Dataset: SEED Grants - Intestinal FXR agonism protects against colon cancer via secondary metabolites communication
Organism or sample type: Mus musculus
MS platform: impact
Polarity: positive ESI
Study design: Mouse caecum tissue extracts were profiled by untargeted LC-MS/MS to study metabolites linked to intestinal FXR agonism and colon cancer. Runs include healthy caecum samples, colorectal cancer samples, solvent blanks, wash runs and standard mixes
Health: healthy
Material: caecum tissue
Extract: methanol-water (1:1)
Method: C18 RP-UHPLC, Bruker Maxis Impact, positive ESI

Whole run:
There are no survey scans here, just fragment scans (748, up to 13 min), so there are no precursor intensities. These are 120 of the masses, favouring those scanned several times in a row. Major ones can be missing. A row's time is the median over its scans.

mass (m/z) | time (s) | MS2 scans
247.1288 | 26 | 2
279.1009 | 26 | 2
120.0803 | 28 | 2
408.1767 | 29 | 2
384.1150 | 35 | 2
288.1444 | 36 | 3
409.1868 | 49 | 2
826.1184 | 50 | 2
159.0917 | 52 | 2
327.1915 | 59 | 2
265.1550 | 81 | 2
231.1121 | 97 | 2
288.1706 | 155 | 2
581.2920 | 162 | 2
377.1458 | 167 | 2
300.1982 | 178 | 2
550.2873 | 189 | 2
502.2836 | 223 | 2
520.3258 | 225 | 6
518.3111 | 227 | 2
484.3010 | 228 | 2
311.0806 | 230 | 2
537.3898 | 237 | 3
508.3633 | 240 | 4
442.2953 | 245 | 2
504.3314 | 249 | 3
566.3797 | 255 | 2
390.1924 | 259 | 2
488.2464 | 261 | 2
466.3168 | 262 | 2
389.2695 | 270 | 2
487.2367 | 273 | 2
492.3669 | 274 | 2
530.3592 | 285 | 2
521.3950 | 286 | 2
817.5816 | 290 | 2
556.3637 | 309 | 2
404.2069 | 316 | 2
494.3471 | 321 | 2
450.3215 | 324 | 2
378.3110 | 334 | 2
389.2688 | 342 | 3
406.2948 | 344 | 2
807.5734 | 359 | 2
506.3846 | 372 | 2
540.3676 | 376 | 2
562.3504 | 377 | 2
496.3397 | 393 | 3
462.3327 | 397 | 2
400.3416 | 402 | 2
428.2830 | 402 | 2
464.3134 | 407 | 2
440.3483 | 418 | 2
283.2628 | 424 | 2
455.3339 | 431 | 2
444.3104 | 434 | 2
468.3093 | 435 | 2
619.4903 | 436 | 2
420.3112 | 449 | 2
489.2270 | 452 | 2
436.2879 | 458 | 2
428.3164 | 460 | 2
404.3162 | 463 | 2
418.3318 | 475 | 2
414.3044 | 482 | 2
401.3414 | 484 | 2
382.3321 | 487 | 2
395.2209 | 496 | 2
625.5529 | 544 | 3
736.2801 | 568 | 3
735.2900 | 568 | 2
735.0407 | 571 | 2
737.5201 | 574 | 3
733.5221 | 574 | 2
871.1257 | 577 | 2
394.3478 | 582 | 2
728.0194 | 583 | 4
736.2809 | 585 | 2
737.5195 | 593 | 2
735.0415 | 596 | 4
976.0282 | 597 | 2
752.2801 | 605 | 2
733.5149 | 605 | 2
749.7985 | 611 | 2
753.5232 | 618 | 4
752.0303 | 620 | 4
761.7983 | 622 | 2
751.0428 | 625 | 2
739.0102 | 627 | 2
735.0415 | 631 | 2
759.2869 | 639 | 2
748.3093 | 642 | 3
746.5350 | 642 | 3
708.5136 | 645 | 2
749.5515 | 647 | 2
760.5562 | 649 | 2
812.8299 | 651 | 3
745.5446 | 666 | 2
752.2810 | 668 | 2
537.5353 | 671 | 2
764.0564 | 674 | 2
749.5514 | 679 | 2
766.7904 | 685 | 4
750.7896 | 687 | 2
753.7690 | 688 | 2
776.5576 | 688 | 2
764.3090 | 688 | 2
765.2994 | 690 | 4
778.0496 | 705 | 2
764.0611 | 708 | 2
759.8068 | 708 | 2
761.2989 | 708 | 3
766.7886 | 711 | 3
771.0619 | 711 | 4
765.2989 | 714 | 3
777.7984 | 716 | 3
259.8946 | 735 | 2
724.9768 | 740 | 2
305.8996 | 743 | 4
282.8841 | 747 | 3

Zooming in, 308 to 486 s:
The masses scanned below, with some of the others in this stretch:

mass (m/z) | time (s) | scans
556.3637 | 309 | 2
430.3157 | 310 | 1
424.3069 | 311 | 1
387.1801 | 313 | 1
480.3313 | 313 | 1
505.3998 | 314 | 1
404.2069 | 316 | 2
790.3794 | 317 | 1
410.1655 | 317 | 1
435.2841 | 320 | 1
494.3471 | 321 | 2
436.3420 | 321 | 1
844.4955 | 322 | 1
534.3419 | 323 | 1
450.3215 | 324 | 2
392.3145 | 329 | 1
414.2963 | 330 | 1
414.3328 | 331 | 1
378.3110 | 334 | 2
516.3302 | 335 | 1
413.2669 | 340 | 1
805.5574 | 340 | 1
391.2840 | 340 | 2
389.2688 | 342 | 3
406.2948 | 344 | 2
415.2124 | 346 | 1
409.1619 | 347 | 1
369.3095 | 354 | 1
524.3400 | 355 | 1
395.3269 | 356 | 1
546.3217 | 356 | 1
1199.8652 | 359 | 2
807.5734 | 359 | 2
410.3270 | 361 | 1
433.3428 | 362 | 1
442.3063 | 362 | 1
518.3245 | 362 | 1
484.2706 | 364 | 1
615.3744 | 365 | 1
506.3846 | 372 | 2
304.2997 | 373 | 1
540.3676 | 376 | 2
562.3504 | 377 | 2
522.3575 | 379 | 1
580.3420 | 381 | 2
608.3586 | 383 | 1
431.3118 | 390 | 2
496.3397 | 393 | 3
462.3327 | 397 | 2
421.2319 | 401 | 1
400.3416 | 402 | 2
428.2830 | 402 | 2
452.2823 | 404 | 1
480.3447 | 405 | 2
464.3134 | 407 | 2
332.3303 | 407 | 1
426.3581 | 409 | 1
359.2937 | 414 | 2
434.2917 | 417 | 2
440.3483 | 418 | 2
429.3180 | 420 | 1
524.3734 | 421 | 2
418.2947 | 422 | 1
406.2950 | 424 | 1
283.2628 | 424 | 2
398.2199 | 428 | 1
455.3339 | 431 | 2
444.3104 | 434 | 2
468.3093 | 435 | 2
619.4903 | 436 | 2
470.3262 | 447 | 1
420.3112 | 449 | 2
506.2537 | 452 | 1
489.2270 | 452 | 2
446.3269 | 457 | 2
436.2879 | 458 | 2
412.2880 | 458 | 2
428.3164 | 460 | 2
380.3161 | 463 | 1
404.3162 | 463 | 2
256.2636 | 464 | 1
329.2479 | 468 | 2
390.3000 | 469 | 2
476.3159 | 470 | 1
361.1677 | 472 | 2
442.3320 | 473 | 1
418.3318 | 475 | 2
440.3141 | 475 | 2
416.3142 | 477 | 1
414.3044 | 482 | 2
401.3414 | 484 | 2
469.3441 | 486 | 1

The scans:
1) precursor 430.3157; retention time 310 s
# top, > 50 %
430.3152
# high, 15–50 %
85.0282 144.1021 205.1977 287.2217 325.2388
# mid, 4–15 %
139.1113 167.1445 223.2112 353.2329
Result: Fragments are those of a acylcarnitine. Mass fits CAR 16:1;O2, C23H43NO6, as [M+H]+.
Peak formulas, by exact mass:
85.0282 = C4H5O2+
139.1113 = C9H15O+
144.1021 = C7H14NO2+
287.2217 = C16H31O4+
325.2388 = C22H31NO+•
353.2329 = C20H33O5+
430.3152 = C23H44NO6+ precursor

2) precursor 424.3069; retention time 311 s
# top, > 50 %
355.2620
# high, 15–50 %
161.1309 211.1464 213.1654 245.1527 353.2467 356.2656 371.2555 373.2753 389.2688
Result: Ion formula C24H42NO5+; adduct and structure open. This scan alone may not settle the call.

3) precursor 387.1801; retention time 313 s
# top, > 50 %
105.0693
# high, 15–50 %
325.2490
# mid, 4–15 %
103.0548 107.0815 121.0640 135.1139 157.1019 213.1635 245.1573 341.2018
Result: [M+H]+ of C22H26O6; best candidate, uncertain: Cc1ccc(C2OC3COC(c4ccc(C)cc4)OC3C(C(O)CO)O2)cc1.
Peak formulas, by exact mass:
103.0548 = C8H7+
105.0693 = C8H9+
121.0640 = C8H9O+
213.1635 = C16H21+
Ranked candidates for C22H26O6 [M+H]+:
Cc1ccc(C2OC3COC(c4ccc(C)cc4)OC3C(C(O)CO)O2)cc1, p=60%
Cc1cccc(C2OC3COC(c4cccc(C)c4)OC3C(C(O)CO)O2)c1, p=5%
other, p=35%

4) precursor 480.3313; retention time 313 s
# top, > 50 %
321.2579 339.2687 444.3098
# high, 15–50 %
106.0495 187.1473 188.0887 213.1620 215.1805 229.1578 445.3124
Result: Likely formula C27H45NO6 ([M+H]+, ion C27H46NO6+). Likely class: Steroids and steroid derivatives.
Peak formulas, by exact mass:
106.0495 = C3H8NO3+
187.1473 = C14H19+
229.1578 = C16H21O+
321.2579 = C24H33+
339.2687 = C24H35O+
444.3098 = C27H42NO4+

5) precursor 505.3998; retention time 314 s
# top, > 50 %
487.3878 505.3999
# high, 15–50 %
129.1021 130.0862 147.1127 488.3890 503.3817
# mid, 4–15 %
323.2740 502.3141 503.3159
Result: Likely formula C30H52N2O4 ([M+H]+, ion C30H53N2O4+). Likely class: Steroids and steroid derivatives.
Peak formulas, by exact mass:
129.1021 = C6H13N2O+
130.0862 = C6H12NO2+
147.1127 = C6H15N2O2+
487.3878 = C30H51N2O3+
505.3999 = C30H53N2O4+ precursor
Ranked candidates for C30H52N2O4 [M+H]+:
N-epsilon-Lithocholyllysine, CC(CCC(=O)NCCCCC(N)C(=O)O)C1CCC2C3CCC4CC(O)CCC4(C)C3CCC12C, p=9%
CC(CCC(=O)NC(CCCCN)C(=O)O)C1CCC2C3CCC4CC(O)CCC4(C)C3CCC12C (in silico), p=7%
CC(CCC(=O)NC(CCCCN)C(=O)O)C1CCC2C3C(O)CC4CCCCC4(C)C3CCC12C (in silico), p=4%
other, p=80%

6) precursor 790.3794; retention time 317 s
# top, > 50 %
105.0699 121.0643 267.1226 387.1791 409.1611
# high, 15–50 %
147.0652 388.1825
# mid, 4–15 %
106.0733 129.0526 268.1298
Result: Comes out with scan 3, and together they fit one molecule, C22H26O6, as [M+H]+ there and [2M+NH4]+ here. [2M+NH4]+ of C22H26O6; best candidate, uncertain: Cc1ccc(C2OC3COC(c4ccc(C)cc4)OC3C(C(O)CO)O2)cc1. This ion alone may not settle the call.
Peak formulas, by exact mass:
105.0699 = C8H9+
121.0643 = C8H9O+
147.0652 = C6H11O4+
267.1226 = C14H19O5+
387.1791 = C22H27O6+

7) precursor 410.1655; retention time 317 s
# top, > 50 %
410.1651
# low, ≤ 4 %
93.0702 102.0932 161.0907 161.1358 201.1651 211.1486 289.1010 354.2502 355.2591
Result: Tentative composition C22H26NaO6+. What was isolated is the M+1 isotope of that ion.

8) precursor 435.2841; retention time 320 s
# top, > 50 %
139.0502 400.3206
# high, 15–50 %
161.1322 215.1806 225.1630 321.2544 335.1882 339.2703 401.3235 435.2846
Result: Tentative composition C24H39N2O5+. This scan alone may not settle the call.

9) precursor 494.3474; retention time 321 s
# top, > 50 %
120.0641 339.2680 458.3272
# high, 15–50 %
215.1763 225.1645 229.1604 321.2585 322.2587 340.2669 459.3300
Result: Ion formula C28H48NO6+; adduct and structure open. This scan alone may not settle the call.

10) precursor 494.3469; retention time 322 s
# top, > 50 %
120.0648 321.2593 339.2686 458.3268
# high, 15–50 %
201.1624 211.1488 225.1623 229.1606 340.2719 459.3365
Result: [M+H]+ of C28H47NO6: Thr-DCA, CC(O)C(NC(=O)CCC(C)C1CCC2C3CCC4CC(O)CCC4(C)C3CC(O)C12C)C(=O)O, or an isomer much like it.

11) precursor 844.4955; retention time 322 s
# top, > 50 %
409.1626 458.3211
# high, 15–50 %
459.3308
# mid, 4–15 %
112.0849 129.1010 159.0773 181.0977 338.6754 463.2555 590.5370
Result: Unknown.

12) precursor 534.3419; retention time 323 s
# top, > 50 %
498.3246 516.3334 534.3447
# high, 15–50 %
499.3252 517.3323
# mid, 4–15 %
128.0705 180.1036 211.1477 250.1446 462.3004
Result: Ion formula C30H48NO7+; adduct and structure open.

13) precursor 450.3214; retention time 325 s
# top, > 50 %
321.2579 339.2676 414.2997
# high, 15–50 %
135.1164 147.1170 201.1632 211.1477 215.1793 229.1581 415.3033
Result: Likely Glycoursodeoxycholic acid, CC(CCC(=O)NCC(=O)O)C1CCC2C3C(O)CC4CC(O)CCC4(C)C3CCC12C (C26H43NO5, [M+H]+). Likely class: Steroids and steroid derivatives.
Peak formulas, by exact mass:
135.1164 = C10H15+
147.1170 = C11H15+
201.1632 = C15H21+
211.1477 = C16H19+
215.1793 = C16H23+
229.1581 = C16H21O+
321.2579 = C24H33+
339.2676 = C24H35O+
414.2997 = C26H40NO3+
Ranked candidates for C26H43NO5 [M+H]+:
Glycoursodeoxycholic acid, CC(CCC(=O)NCC(=O)O)C1CCC2C3C(O)CC4CC(O)CCC4(C)C3CCC12C, p=82%
glycodeoxycholic acid, CC(CCC(=O)NCC(=O)O)C1CCC2C3CCC4CC(O)CCC4(C)C3CC(O)C12C, p=3%
other, p=15%

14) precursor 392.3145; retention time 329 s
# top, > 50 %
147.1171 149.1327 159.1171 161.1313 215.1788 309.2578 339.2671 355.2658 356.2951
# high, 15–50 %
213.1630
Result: Tentatively CC(CCC(N)=O)C1CCC2C3CCC4CC(O)CCC4(C)C3CC(O)C12C or a related isomer (C24H41NO3, [M+H]+). Likely class: Steroids and steroid derivatives. This scan alone may not settle the call.
Peak formulas, by exact mass:
147.1171 = C11H15+
149.1327 = C11H17+
159.1171 = C12H15+
161.1313 = C12H17+
213.1630 = C16H21+
215.1788 = C16H23+
309.2578 = C23H33+
339.2671 = C24H35O+
356.2951 = C24H38NO+
Ranked candidates for C24H41NO3 [M+H]+:
CC(CCC(N)=O)C1CCC2C3CCC4CC(O)CCC4(C)C3CC(O)C12C, p=31%
CC(CCC(N)=O)C1CCC2C3C(O)CC4CC(O)CCC4(C)C3CCC12C, p=9%
other, p=60%

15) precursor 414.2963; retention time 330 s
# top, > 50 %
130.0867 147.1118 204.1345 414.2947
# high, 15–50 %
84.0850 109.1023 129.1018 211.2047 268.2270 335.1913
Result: Comes out with scan 14, and together they fit one molecule, C24H41NO3, as [M+H]+ there and [M+Na]+ here. The ion is then C24H41NNaO3+.

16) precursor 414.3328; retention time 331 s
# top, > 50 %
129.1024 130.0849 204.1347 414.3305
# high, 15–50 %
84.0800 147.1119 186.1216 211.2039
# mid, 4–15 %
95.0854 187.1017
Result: Ion formula C22H44N3O4+; adduct and structure open. Likely class: Carboxylic acids and derivatives.
Peak formulas, by exact mass:
84.0800 = C5H10N+
95.0854 = C7H11+
129.1024 = C6H13N2O+
147.1119 = C6H15N2O2+
204.1347 = C8H18N3O3+
414.3305 = C22H44N3O4+ precursor

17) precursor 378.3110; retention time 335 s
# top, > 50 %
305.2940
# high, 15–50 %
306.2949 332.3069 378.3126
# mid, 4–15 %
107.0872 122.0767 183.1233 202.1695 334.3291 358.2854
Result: Tentative composition C22H40N3O2+.
Peak formulas, by exact mass:
305.2940 = C20H37N2+
332.3069 = C21H38N3+
378.3126 = C22H40N3O2+ precursor

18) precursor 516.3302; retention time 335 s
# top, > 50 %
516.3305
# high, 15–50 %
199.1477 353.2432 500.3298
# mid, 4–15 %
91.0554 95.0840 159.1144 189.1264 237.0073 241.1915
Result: Tentative composition C30H46NO6+. This scan alone may not settle the call.

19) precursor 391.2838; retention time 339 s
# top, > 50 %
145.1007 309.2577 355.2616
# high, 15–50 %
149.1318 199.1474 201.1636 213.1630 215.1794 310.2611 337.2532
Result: Putatively 12-Ketolithocholic acid (C24H38O4, [M+H]+): CC(CCC(=O)O)C1CCC2C3CCC4CC(O)CCC4(C)C3CC(=O)C12C. Class: Steroids and steroid derivatives.
Peak formulas, by exact mass:
145.1007 = C11H13+
149.1318 = C11H17+
199.1474 = C15H19+
201.1636 = C15H21+
213.1630 = C16H21+
215.1794 = C16H23+
309.2577 = C23H33+
337.2532 = C24H33O+
355.2616 = C24H35O2+

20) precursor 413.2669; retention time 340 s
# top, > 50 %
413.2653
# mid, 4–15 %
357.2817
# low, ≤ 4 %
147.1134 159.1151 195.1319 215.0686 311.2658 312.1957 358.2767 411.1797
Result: Appears at about the same time as scan 19, and together they fit one molecule, C24H38O4, as [M+H]+ there and [M+Na]+ here. That would make the ion C24H38NaO4+.

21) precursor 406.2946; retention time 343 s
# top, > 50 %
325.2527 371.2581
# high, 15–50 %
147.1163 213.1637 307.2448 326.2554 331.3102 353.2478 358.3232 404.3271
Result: [M+NH4]+ of C24H36O4; best candidate, uncertain: 3,12-Diketocholanic acid, CC(CCC(=O)O)C1CCC2C3CCC4CC(=O)CCC4(C)C3CC(=O)C12C. Likely class: Steroids and steroid derivatives.
Peak formulas, by exact mass:
147.1163 = C11H15+
213.1637 = C16H21+
325.2527 = C23H33O+
353.2478 = C24H33O2+
371.2581 = C24H35O3+
Ranked candidates for C24H36O4 [M+NH4]+:
3,12-Diketocholanic acid, CC(CCC(=O)O)C1CCC2C3CCC4CC(=O)CCC4(C)C3CC(=O)C12C, p=51%
3,7-Diketocholanic acid, CC(CCC(=O)O)C1CCC2C3C(=O)CC4CC(=O)CCC4(C)C3CCC12C, p=3%
other, p=46%

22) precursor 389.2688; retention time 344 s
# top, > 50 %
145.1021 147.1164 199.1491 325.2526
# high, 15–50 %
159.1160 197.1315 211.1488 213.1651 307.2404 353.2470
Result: [M+H]+ of C24H36O4; best candidate, uncertain: 3,12-Diketocholanic acid, CC(CCC(=O)O)C1CCC2C3CCC4CC(=O)CCC4(C)C3CC(=O)C12C. Likely class: Steroids and steroid derivatives.
Peak formulas, by exact mass:
147.1164 = C11H15+
159.1160 = C12H15+
197.1315 = C15H17+
211.1488 = C16H19+
307.2404 = C23H31+
325.2526 = C23H33O+
353.2470 = C24H33O2+
Ranked candidates for C24H36O4 [M+H]+:
3,12-Diketocholanic acid, CC(CCC(=O)O)C1CCC2C3CCC4CC(=O)CCC4(C)C3CC(=O)C12C, p=68%
7,12-Dioxo-5beta-cholan-24-oic acid, CC(CCC(=O)O)C1CCC2C3C(=O)CC4CCCCC4(C)C3CC(=O)C12C, p=3%
other, p=29%

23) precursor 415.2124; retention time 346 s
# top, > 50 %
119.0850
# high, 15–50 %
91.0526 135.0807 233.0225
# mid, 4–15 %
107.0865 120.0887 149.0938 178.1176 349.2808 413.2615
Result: Likely formula C24H30O6 ([M+H]+, ion C24H31O6+). This scan alone may not settle the call.
Peak formulas, by exact mass:
119.0850 = C9H11+
135.0807 = C9H11O+

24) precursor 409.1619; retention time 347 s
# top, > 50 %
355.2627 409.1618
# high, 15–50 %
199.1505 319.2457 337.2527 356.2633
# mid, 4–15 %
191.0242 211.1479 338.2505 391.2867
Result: Tentative composition C22H26NaO6+. This scan alone may not settle the call. Some main peaks are unassigned, so the spectrum may be mixed.

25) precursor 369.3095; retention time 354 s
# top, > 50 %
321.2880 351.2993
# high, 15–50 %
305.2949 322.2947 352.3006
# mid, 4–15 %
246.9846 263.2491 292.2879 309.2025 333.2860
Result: Tentative composition C21H41N2O3+. This scan alone may not settle the call.
Peak formulas, by exact mass:
305.2949 = C20H37N2+
321.2880 = C20H37N2O+
351.2993 = C21H39N2O2+

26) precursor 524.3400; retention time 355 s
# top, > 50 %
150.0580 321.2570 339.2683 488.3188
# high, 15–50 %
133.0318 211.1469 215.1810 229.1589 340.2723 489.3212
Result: Level 2: Met-DCA | C29H49NO5S | [M+H]+ | CSCCC(NC(=O)CCC(C)C1CCC2C3CCC4CC(O)CCC4(C)C3CC(O)C12C)C(=O)O.
Peak formulas, by exact mass:
133.0318 = C5H9O2S+ (piece *C(CCSC)C(=O)O)
150.0580 = C5H12NO2S+ (piece *NC(CCSC)C(=O)O)
211.1469 = C16H19+
229.1589 = C16H21O+
339.2683 = C24H35O+
488.3188 = C29H46NO3S+

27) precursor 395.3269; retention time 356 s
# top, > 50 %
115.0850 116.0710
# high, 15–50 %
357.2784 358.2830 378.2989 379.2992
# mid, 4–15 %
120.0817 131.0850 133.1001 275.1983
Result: Ion formula C23H43N2O3+; adduct and structure open. Some main peaks are unassigned, so the spectrum may be mixed.

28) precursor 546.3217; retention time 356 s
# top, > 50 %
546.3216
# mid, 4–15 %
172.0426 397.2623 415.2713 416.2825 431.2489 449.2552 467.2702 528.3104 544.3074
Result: Elutes with scan 26, and the two masses fit one molecule, C29H49NO5S, as [M+H]+ there and [M+Na]+ here. The ion is then C29H49NNaO5S+.
Peak formulas, by exact mass:
172.0426 = C7H10NO2S+
416.2825 = C22H42NO4S+
449.2552 = C23H40NNaO4S+•
467.2702 = C25H41NO5S+•
528.3104 = C29H47NNaO4S+
546.3216 = C29H49NNaO5S+ precursor

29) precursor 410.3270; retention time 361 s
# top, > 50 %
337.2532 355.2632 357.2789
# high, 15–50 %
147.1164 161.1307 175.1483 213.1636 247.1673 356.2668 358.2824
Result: Likely Deoxycholic acid, CC(CCC(=O)O)C1CCC2C3CCC4CC(O)CCC4(C)C3CC(O)C12C or a close isomer (C24H40O4, [M+NH4]+).

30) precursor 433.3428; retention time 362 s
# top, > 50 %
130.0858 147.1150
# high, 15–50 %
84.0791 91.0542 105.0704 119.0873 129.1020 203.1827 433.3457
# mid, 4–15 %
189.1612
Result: A weak lead: FA 20:4 amide of lysine, C26H44N2O3, [M+H]+. This scan alone may not settle the call.
Peak formulas, by exact mass:
91.0542 = C7H7+
105.0704 = C8H9+
129.1020 = C6H13N2O+
130.0858 = C6H12NO2+
433.3457 = C26H45N2O3+ precursor

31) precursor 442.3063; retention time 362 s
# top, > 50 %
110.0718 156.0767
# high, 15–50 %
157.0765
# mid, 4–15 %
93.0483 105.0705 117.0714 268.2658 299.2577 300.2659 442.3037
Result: Likely formula C26H39N3O3 ([M+H]+, ion C26H40N3O3+). Likely class: Carboxylic acids and derivatives.
Peak formulas, by exact mass:
105.0705 = C8H9+
110.0718 = C5H8N3+
156.0767 = C6H10N3O2+
157.0765 = C10H9N2+
299.2577 = C18H35O3+
442.3037 = C26H40N3O3+ precursor

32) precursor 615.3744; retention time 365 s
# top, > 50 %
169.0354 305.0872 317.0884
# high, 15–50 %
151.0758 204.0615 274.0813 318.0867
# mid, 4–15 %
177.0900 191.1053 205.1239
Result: By mass alone: 151.0758 C9H11O2+.

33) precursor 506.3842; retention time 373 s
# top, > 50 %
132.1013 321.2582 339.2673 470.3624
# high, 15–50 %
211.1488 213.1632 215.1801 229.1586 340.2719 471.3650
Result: Likely leucinodeoxycholic acid, CC(C)CC(NC(=O)CCC(C)C1CCC2C3CCC4CC(O)CCC4(C)C3CC(O)C12C)C(=O)O or a close isomer (C30H51NO5, [M+H]+). Likely class: Steroids and steroid derivatives.
Peak formulas, by exact mass:
132.1013 = C6H14NO2+
213.1632 = C16H21+
215.1801 = C16H23+
229.1586 = C16H21O+
470.3624 = C30H48NO3+

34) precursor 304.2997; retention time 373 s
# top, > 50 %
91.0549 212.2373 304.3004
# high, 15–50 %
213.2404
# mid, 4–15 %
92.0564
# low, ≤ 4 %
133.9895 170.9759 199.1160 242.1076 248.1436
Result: Likely Benzododecinium, CCCCCCCCCCCC[N+](C)(C)Cc1ccccc1 or a close isomer (C21H38N, [M]+). Likely class: Benzene and substituted derivatives. This scan alone may not settle the call.
Peak formulas, by exact mass:
91.0549 = C7H7+
212.2373 = C14H30N+
304.3004 = C21H38N+ precursor

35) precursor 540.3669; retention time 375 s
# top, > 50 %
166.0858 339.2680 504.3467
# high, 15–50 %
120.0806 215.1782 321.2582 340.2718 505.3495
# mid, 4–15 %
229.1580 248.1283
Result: Likely Phe-DCA, CC(CCC(=O)NC(Cc1ccccc1)C(=O)O)C1CCC2C3CCC4CC(O)CCC4(C)C3CC(O)C12C (C33H49NO5, [M+H]+). Likely class: Steroids and steroid derivatives.
Peak formulas, by exact mass:
120.0806 = C8H10N+ phenylalanine immonium
166.0858 = C9H12NO2+ (piece *NC(Cc1ccccc1)C(=O)O)
215.1782 = C16H23+
229.1580 = C16H21O+
248.1283 = C14H18NO3+ (piece *C(C)CCC(=O)NC(Cc1ccccc1)C(=O)O)
321.2582 = C24H33+
339.2680 = C24H35O+
504.3467 = C33H46NO3+
Ranked candidates for C33H49NO5 [M+H]+:
Phe-DCA, CC(CCC(=O)NC(Cc1ccccc1)C(=O)O)C1CCC2C3CCC4CC(O)CCC4(C)C3CC(O)C12C, p=73%
Phenylalanine conjugated chenodeoxycholic acid, CC(CCC(=O)NC(Cc1ccccc1)C(=O)O)C1CCC2C3C(O)CC4CC(O)CCC4(C)C3CCC12C, p=4%
other, p=23%

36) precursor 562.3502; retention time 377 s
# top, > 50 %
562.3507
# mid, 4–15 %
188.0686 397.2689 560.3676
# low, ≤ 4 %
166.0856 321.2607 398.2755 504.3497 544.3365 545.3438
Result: Appears at about the same time as scan 35, and together they fit one molecule, C33H49NO5, as [M+H]+ there and [M+Na]+ here. [M+Na]+ of C33H49NO5: Phe-DCA, CC(CCC(=O)NC(Cc1ccccc1)C(=O)O)C1CCC2C3CCC4CC(O)CCC4(C)C3CC(O)C12C, or an isomer much like it. Likely class: Steroids and steroid derivatives.
Peak formulas, by exact mass:
166.0856 = C9H12NO2+
188.0686 = C9H11NNaO2+
397.2689 = C24H38NaO3+
544.3365 = C33H47NNaO4+
562.3507 = C33H49NNaO5+ precursor
Ranked candidates for C33H49NO5 [M+Na]+:
Phe-DCA, CC(CCC(=O)NC(Cc1ccccc1)C(=O)O)C1CCC2C3CCC4CC(O)CCC4(C)C3CC(O)C12C, p=24%
CC(CCC(=O)NC(Cc1ccccc1)C(=O)O)C1CCC2C3C(O)CC4CCCCC4(C)C3CC(O)C12C (in silico), p=3%
Phenylalanine conjugated chenodeoxycholic acid, CC(CCC(=O)NC(Cc1ccccc1)C(=O)O)C1CCC2C3C(O)CC4CC(O)CCC4(C)C3CCC12C, p=3%
other, p=70%

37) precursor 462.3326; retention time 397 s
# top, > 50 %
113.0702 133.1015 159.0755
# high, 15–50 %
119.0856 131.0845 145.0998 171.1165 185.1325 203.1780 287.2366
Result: Likely formula C26H43N3O4 ([M+H]+, ion C26H44N3O4+). Likely class: Carboxylic acids and derivatives.
Peak formulas, by exact mass:
113.0702 = C5H9N2O+
119.0856 = C9H11+
131.0845 = C10H11+
133.1015 = C10H13+
159.0755 = C6H11N2O3+
171.1165 = C13H15+
185.1325 = C14H17+
287.2366 = C20H31O+

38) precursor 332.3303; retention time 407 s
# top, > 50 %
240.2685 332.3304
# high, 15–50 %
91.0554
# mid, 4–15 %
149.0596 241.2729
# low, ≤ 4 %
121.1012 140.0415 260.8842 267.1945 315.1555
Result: [M]+ of C23H42N: Benzyl-dimethyl-tetradecylammonium, CCCCCCCCCCCCCC[N+](C)(C)Cc1ccccc1, or an isomer much like it. Likely class: Benzene and substituted derivatives.
Peak formulas, by exact mass:
240.2685 = C16H34N+
332.3304 = C23H42N+ precursor

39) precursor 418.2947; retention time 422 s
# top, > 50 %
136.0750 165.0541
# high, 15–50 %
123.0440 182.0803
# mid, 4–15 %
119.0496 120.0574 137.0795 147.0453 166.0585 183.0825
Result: Likely formula C25H39NO4 ([M+H]+, ion C25H40NO4+). Likely class: Carboxylic acids and derivatives.
Peak formulas, by exact mass:
119.0496 = C8H7O+
123.0440 = C7H7O2+
136.0750 = C8H10NO+
165.0541 = C9H9O3+
182.0803 = C9H12NO3+

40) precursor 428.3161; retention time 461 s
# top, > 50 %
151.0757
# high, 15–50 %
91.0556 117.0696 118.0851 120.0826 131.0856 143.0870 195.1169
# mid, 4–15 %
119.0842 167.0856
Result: Ion formula C27H42NO3+; adduct and structure open.
Peak formulas, by exact mass:
117.0696 = C9H9+
118.0851 = C5H12NO2+
131.0856 = C10H11+
151.0757 = C9H11O2+
167.0856 = C13H11+
195.1169 = C15H15+
Ranked candidates for C27H41NO3 [M+H]+:
N-[(3,4-dimethoxyphenyl)methyl]octadeca-9,12,15-trienamide, CCC=CCC=CCC=CCCCCCCCC(=O)NCc1ccc(OC)c(OC)c1, p=19%
other, p=81%

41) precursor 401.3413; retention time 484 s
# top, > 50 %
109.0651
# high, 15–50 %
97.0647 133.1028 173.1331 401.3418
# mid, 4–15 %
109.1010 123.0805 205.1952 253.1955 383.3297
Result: Ion formula C27H45O2+; adduct and structure open. Likely class: Steroids and steroid derivatives.
Peak formulas, by exact mass:
97.0647 = C6H9O+
109.0651 = C7H9O+
109.1010 = C8H13+
123.0805 = C8H11O+
173.1331 = C13H17+
205.1952 = C15H25+
383.3297 = C27H43O+
401.3418 = C27H45O2+ precursor
Ranked candidates:
7-alpha-hydroxy-4-cholesten-3-one, CC(C)CCCC(C)C1CCC2C3C(O)CC4=CC(=O)CCC4(C)C3CCC12C as [M+H]+, p=28%
7alpha,25-dihydroxycholesterol, CC(CCCC(C)(C)O)C1CCC2C3C(O)C=C4CC(O)CCC4(C)C3CCC12C as [M+H-H2O]+, p=8%
3-oxocholest-4-en-26-ol, CC(CO)CCCC(C)C1CCC2C3CCC4=CC(=O)CCC4(C)C3CCC12C as [M+H]+, p=7%
cholest-5-ene-3beta,7alpha,26-triol, CC(CO)CCCC(C)C1CCC2C3C(O)C=C4CC(O)CCC4(C)C3CCC12C as [M+H-H2O]+, p=6%
CCC(CCC(C)(C)O)C1CCC2C3CCC4=CC(=O)CCC4(C)C3CCC12C as [M+H]+, p=4%
other, p=47%

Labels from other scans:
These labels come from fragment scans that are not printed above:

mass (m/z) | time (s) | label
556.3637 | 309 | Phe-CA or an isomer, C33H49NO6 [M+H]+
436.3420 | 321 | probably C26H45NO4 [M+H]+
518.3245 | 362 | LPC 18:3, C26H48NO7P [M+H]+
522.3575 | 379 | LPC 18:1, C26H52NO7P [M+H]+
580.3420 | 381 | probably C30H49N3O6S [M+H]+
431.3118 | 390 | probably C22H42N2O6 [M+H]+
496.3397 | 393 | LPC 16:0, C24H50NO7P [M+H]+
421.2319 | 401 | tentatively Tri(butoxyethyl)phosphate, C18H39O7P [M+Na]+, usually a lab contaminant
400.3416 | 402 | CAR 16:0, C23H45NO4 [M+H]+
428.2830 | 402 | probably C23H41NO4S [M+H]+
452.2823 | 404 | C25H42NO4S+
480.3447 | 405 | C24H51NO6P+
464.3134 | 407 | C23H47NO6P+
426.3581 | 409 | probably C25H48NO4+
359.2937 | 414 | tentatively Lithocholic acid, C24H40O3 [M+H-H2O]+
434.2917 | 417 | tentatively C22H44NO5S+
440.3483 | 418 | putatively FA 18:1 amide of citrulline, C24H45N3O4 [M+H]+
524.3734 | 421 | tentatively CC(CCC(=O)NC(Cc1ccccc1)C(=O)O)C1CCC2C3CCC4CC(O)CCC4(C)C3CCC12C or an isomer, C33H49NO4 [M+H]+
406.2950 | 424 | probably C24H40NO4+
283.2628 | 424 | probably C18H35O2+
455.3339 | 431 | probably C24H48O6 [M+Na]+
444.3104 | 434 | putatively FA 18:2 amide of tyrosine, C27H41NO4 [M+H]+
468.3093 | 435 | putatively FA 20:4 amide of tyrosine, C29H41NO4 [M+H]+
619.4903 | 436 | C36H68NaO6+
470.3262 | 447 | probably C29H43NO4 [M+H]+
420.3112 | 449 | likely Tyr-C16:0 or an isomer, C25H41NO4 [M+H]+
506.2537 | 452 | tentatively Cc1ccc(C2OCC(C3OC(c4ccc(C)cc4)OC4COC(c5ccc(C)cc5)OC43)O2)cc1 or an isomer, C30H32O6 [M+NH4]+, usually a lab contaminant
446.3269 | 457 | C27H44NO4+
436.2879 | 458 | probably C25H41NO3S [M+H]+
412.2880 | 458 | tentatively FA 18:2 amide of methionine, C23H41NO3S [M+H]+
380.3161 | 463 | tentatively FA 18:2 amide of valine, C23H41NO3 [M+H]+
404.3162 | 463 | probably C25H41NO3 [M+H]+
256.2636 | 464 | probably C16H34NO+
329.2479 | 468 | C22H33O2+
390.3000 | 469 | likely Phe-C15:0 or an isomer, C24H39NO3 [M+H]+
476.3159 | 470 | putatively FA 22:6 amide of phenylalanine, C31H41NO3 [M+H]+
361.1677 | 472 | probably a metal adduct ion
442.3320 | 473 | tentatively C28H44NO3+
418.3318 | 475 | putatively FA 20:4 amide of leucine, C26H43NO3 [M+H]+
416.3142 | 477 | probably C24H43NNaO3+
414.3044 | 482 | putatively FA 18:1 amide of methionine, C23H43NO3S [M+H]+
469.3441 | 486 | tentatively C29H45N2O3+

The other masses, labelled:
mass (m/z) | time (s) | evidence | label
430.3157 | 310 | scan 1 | CAR 16:1;O2, C23H43NO6 [M+H]+
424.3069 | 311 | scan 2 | probably C24H42NO5+
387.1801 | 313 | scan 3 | tentatively Cc1ccc(C2OC3COC(c4ccc(C)cc4)OC3C(C(O)CO)O2)cc1, C22H26O6 [M+H]+
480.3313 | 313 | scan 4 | probably C27H45NO6 [M+H]+
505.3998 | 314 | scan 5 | probably C30H52N2O4 [M+H]+
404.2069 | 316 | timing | probably [M+NH4]+ of the molecule that gives 387.1801 (C22H26O6)
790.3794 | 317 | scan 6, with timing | probably [2M+NH4]+ of the molecule that gives 387.1801 (C22H26O6)
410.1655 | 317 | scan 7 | perhaps an isotope peak of C22H26NaO6+
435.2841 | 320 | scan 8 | tentatively C24H39N2O5+
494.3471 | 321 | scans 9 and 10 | likely Thr-DCA or an isomer, C28H47NO6 [M+H]+
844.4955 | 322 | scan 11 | unknown
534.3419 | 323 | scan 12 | probably C30H48NO7+
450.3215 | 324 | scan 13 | likely Glycoursodeoxycholic acid, C26H43NO5 [M+H]+
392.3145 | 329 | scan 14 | tentatively CC(CCC(N)=O)C1CCC2C3CCC4CC(O)CCC4(C)C3CC(O)C12C or an isomer, C24H41NO3 [M+H]+
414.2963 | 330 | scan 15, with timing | probably [M+Na]+ of the molecule that gives 392.3145 (C24H41NO3)
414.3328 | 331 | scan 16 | C22H44N3O4+
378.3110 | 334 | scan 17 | tentatively C22H40N3O2+
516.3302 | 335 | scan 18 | tentatively C30H46NO6+
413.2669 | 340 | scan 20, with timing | probably [M+Na]+ of the molecule that gives 391.2840 (putatively 12-Ketolithocholic acid)
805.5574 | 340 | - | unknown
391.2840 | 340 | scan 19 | putatively 12-Ketolithocholic acid, C24H38O4 [M+H]+
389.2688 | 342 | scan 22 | tentatively 3,12-Diketocholanic acid, C24H36O4 [M+H]+
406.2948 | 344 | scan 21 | tentatively 3,12-Diketocholanic acid, C24H36O4 [M+NH4]+
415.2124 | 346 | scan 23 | probably C24H30O6 [M+H]+
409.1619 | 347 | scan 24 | tentatively C22H26NaO6+ (the spectrum may be mixed)
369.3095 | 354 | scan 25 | tentatively C21H41N2O3+
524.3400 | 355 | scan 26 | putatively Met-DCA, C29H49NO5S [M+H]+
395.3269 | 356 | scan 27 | probably C23H43N2O3+ (the spectrum may be mixed)
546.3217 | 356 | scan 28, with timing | probably [M+Na]+ of the molecule that gives 524.3400 (putatively Met-DCA)
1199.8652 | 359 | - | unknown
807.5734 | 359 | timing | probably [2M+Na]+ of the molecule that gives 410.3270 (likely Deoxycholic acid or an isomer)
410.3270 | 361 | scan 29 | likely Deoxycholic acid or an isomer, C24H40O4 [M+NH4]+
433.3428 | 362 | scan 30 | tentatively FA 20:4 amide of lysine, C26H44N2O3 [M+H]+
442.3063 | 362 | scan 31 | probably C26H39N3O3 [M+H]+
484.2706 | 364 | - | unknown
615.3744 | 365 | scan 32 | unknown
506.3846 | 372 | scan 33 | likely leucinodeoxycholic acid or an isomer, C30H51NO5 [M+H]+
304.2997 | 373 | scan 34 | likely Benzododecinium or an isomer, C21H38N [M]+, usually a lab contaminant
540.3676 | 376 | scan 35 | likely Phe-DCA, C33H49NO5 [M+H]+
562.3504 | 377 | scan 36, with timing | probably [M+Na]+ of the molecule that gives 540.3676 (likely Phe-DCA)
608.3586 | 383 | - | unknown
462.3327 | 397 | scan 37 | probably C26H43N3O4 [M+H]+
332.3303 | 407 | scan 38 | Benzyl-dimethyl-tetradecylammonium or an isomer, C23H42N [M]+, usually a lab contaminant
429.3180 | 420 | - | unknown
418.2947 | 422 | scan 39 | probably C25H39NO4 [M+H]+
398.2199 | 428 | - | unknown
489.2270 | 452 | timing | probably [M+H]+ of the molecule that gives 506.2537 (C30H32O6), usually a lab contaminant
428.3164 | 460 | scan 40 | C27H42NO3+
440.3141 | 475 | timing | probably [M+Na]+ of the molecule that gives 418.3318 (putatively FA 20:4 amide of leucine)
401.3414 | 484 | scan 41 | C27H45O2+

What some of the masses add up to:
- At 313 s, 3 masses probably come from one molecule, tentatively Cc1ccc(C2OC3COC(c4ccc(C)cc4)OC3C(C(O)CO)O2)cc1 (C22H26O6): 387.1801 [M+H]+, 404.2069 [M+NH4]+ and 790.3794 [2M+NH4]+.
- At 329 s, 2 masses probably come from one molecule, tentatively CC(CCC(N)=O)C1CCC2C3CCC4CC(O)CCC4(C)C3CC(O)C12C or an isomer (C24H41NO3): 392.3145 [M+H]+ and 414.2963 [M+Na]+.
- At 340 s, 2 masses probably come from one molecule, putatively 12-Ketolithocholic acid (C24H38O4): 391.2840 [M+H]+ and 413.2669 [M+Na]+.
- At 355 s, 2 masses probably come from one molecule, putatively Met-DCA (C29H49NO5S): 524.3400 [M+H]+ and 546.3217 [M+Na]+.
- At 361 s, 2 masses probably come from one molecule, likely Deoxycholic acid or an isomer (C24H40O4): 410.3270 [M+NH4]+ and 807.5734 [2M+Na]+.
- At 376 s, 2 masses probably come from one molecule, likely Phe-DCA (C33H49NO5): 540.3676 [M+H]+ and 562.3504 [M+Na]+.
- At 452 s, 2 masses probably come from one molecule, tentatively Cc1ccc(C2OCC(C3OC(c4ccc(C)cc4)OC4COC(c5ccc(C)cc5)OC43)O2)cc1 or an isomer (C30H32O6), usually a lab contaminant: 506.2537 [M+NH4]+ and 489.2270 [M+H]+.
- At 475 s, 2 masses probably come from one molecule, putatively FA 20:4 amide of leucine (C26H43NO3): 418.3318 [M+H]+ and 440.3141 [M+Na]+.